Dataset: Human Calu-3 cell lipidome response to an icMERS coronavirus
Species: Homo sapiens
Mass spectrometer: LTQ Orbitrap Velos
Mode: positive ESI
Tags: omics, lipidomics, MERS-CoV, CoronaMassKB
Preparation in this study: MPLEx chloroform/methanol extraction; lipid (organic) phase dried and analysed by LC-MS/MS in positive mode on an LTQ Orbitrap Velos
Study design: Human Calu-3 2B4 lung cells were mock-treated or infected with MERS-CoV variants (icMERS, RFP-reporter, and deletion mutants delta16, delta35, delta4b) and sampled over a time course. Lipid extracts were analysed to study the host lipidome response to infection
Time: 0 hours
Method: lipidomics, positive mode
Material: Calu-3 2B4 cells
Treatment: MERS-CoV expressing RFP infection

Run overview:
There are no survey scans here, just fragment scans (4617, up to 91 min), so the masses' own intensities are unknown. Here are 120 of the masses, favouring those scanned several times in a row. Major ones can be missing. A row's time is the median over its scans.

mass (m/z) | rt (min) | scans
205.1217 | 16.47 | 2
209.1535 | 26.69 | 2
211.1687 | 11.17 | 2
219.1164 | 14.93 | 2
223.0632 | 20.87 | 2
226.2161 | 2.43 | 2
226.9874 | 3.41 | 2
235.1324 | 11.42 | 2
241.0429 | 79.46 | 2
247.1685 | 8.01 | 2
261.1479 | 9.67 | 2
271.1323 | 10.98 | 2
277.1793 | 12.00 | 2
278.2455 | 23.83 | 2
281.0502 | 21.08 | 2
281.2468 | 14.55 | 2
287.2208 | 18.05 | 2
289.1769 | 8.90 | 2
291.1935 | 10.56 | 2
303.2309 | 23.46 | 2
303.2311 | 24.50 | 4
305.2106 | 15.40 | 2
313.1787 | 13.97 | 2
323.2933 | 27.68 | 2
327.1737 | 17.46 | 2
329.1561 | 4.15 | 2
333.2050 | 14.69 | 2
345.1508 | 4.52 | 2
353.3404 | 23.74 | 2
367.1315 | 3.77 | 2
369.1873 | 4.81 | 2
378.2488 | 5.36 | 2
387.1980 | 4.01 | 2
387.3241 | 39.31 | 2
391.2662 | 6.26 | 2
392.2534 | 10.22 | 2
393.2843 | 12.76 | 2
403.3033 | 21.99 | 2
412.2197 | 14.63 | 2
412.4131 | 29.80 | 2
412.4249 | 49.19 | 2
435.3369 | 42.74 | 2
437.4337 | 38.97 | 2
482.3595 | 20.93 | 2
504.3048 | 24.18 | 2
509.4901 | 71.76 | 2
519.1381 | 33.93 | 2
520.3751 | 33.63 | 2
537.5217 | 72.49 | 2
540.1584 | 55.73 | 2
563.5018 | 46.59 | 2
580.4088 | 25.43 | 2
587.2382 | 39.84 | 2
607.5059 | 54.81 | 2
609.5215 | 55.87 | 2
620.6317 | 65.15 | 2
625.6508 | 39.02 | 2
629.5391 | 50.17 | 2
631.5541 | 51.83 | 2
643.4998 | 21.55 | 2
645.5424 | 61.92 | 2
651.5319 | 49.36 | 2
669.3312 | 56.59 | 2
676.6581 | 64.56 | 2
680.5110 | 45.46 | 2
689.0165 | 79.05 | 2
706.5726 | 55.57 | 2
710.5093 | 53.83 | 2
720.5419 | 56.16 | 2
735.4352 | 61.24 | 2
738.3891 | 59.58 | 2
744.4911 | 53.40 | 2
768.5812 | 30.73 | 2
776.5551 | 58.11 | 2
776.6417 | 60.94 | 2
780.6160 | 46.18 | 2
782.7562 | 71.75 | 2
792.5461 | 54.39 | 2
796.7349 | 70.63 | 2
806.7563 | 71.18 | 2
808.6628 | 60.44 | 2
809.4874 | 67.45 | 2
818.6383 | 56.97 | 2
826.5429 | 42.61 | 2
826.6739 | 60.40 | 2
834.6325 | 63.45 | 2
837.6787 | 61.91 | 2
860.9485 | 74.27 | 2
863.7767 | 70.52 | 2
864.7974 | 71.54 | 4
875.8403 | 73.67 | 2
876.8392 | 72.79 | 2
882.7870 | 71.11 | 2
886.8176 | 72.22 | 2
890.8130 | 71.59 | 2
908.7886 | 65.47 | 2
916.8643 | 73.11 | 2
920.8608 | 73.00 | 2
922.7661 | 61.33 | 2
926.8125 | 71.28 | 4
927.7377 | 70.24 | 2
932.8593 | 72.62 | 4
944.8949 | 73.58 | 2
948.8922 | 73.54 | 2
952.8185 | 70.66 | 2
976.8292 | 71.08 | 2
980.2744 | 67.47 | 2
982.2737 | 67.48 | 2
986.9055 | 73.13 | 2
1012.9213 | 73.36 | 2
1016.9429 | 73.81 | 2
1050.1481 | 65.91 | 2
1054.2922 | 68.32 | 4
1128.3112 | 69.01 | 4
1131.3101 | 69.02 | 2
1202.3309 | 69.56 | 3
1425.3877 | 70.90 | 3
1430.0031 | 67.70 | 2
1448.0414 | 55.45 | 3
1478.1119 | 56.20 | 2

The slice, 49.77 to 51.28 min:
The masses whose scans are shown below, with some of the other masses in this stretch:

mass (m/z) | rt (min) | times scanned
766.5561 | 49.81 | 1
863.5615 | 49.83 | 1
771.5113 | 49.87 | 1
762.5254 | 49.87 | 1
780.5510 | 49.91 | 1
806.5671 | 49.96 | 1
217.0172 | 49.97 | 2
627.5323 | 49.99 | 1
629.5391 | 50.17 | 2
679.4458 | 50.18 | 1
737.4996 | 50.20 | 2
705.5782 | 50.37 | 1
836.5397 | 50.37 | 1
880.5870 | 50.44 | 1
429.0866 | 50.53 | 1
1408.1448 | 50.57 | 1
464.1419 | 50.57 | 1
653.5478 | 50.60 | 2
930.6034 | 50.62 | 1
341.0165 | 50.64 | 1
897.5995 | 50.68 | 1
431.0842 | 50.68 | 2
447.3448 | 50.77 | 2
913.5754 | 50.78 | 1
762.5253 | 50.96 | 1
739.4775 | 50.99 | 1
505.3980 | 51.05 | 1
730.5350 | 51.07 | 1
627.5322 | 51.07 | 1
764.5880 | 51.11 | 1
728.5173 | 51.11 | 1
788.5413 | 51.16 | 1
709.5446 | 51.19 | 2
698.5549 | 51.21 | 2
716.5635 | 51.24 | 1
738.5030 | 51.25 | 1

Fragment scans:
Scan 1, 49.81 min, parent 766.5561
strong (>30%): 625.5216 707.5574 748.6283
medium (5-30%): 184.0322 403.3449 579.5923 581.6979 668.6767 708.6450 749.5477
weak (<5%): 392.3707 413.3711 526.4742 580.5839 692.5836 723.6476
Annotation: Ion formula probably C40H81NO10P+. Confidence 0.58.

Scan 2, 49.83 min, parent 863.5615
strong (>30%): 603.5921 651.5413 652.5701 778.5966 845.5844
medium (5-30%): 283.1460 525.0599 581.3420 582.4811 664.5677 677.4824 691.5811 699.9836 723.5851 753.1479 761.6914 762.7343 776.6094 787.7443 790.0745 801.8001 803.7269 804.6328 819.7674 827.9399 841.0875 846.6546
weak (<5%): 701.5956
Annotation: Ion formula probably C45H84O13P+. This ion alone may not settle the call.

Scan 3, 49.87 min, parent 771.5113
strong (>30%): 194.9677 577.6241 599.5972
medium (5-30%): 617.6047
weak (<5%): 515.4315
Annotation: Ion formula probably C42H76O10P+. A better scan would help confirm this. Some main peaks are unassigned, so the spectrum may be mixed.

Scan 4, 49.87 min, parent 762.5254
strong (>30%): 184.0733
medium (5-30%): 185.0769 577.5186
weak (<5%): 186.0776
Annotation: C40H77NO10P+; most likely C40H76NO10P as [M+H]+. No structure assigned. Confidence 0.96.

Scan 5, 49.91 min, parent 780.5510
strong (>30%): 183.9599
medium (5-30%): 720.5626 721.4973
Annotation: Ion formula probably C44H79NO8P+. Some main peaks are unassigned, so the spectrum may be mixed.

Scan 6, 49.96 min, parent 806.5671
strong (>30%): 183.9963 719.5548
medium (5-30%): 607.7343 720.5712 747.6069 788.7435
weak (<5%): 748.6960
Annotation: Precursor loses C3H2O3 to 720.5712. Ion formula probably C46H81NO8P+. A better scan would help confirm this.

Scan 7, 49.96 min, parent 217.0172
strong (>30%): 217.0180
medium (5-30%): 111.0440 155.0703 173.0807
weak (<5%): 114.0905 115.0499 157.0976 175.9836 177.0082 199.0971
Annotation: Fragments with one fitting formula: 111.0440 C6H7O2+. No formula scored well. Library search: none.

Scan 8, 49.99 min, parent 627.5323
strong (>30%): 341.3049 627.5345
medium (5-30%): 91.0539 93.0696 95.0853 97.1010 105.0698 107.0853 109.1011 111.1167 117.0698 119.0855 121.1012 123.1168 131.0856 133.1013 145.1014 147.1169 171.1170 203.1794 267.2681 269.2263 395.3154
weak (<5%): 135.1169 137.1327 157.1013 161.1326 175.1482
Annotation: Ion formula probably C41H71O4+.

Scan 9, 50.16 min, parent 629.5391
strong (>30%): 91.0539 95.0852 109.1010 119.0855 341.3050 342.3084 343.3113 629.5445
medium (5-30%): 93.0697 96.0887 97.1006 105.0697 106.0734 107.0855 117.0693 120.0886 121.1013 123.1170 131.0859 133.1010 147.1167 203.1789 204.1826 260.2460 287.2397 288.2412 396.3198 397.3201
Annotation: Ion formula probably C41H71O4+. What was isolated is the M+2 isotope of that ion. Confidence 0.79.

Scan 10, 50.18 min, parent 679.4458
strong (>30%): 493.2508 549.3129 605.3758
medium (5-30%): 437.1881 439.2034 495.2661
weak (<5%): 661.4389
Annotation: Candidate ion formulas, none certain: C42H64O5P+, score 0.41; C32H63N4O11+, score 0.09. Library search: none.

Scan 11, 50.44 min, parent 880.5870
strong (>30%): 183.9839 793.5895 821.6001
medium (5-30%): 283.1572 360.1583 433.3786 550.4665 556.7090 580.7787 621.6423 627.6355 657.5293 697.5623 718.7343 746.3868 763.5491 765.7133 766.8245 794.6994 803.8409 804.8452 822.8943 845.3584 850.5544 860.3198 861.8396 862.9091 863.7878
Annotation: Peaks explained: 763.5491 C41H80O10P+, 697.5623 C41H77O8+, 657.5293 C38H73O8+, 433.3786 C25H54O3P+. Ion formula probably C45H87NO13P+.

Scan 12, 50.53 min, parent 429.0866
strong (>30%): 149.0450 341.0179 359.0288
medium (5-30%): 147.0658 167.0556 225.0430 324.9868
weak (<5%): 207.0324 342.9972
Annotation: Reads as siloxane background ion. Confidence 0.95.

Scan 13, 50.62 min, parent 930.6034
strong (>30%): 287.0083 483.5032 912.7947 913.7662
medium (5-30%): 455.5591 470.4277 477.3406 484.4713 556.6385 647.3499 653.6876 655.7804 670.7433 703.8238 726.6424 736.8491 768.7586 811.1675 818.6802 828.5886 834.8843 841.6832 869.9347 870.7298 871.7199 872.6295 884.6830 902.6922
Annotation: Ion formula probably C49H89NO13P+. A better scan would help confirm this.

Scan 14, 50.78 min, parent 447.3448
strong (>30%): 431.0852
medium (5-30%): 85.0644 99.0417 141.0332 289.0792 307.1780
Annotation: Ion formula probably C28H47O4+. Some main peaks are unassigned, so the spectrum may be mixed.

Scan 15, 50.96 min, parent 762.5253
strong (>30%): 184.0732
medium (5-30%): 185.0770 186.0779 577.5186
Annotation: C40H77NO10P+; most likely C40H76NO10P as [M+H]+. No structure assigned. Confidence 1.00.

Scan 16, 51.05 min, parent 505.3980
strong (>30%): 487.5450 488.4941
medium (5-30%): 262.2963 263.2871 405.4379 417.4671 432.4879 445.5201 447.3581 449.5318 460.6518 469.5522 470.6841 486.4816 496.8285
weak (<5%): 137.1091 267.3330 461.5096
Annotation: The ion is C30H53N2O4+. A better scan would help confirm this.

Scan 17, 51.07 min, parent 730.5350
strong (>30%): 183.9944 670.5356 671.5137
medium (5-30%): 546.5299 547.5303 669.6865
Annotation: Ion formula probably C40H77NO8P+. A better scan would help confirm this.

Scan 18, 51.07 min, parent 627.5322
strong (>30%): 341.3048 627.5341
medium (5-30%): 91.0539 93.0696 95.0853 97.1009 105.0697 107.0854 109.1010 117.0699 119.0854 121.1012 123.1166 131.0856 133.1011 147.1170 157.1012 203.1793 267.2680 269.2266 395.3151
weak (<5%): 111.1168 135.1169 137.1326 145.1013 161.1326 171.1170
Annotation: Ion formula probably C41H71O4+.

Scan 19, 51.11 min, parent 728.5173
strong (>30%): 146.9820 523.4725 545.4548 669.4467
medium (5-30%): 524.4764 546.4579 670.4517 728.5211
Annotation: Precursor loses C3H9N to 669.4467. C38H76NNaO8P+; most likely C38H76NO8P as [M+Na]+. No structure assigned. Confidence 0.89.

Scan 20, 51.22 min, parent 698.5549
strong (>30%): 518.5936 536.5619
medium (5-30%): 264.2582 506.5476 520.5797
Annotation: The ion is C40H76NO8+. A better scan would help confirm this. Some main peaks are unassigned, so the spectrum may be mixed.

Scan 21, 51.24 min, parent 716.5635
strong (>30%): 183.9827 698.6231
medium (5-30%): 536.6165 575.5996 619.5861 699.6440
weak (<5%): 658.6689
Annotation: Ion formula probably C40H78NO9+. A better scan would help confirm this. Some main peaks are unassigned, so the spectrum may be mixed.

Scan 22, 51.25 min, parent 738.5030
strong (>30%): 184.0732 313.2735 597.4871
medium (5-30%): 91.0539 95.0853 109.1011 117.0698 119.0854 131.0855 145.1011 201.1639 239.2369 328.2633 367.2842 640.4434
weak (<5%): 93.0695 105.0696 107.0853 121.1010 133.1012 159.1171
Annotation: The ion is C41H73NO8P+. Confidence 1.00. Class: Glycerophospholipids.

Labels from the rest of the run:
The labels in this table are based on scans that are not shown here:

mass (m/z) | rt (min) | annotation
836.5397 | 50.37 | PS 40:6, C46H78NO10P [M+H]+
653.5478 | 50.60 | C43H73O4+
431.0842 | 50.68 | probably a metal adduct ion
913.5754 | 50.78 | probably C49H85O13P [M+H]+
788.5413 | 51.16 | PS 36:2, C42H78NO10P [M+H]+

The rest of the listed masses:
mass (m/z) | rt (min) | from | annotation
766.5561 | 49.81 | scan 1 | tentatively C40H81NO10P+
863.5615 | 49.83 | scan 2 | tentatively C45H84O13P+
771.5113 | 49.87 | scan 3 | tentatively C42H76O10P+ (the spectrum may be mixed)
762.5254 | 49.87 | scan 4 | probably C40H76NO10P [M+H]+
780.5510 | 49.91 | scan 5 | tentatively C44H79NO8P+ (the spectrum may be mixed)
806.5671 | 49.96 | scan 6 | tentatively C46H81NO8P+
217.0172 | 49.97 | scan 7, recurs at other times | no label (perhaps background, or a peak's tail)
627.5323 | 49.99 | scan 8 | tentatively C41H71O4+
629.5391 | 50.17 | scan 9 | perhaps an isotope peak of C41H71O4+
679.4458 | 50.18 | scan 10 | no label
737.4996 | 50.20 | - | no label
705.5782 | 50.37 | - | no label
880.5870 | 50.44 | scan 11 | tentatively C45H87NO13P+
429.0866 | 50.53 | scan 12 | probably a siloxane background ion
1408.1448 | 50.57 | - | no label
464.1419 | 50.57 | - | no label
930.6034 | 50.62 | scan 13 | tentatively C49H89NO13P+
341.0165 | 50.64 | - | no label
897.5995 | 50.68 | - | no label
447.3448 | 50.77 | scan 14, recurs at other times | tentatively C28H47O4+ (the spectrum may be mixed) (perhaps background, or a peak's tail)
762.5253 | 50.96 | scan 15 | probably C40H76NO10P [M+H]+
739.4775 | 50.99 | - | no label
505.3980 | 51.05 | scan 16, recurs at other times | probably C30H53N2O4+ (perhaps background, or a peak's tail)
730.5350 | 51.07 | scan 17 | tentatively C40H77NO8P+
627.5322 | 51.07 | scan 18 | tentatively C41H71O4+
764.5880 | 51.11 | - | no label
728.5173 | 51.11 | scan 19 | probably C38H76NO8P [M+Na]+
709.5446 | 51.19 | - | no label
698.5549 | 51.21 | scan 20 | probably C40H76NO8+ (the spectrum may be mixed)
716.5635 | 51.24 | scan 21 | tentatively C40H78NO9+ (the spectrum may be mixed)
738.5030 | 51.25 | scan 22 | C41H73NO8P+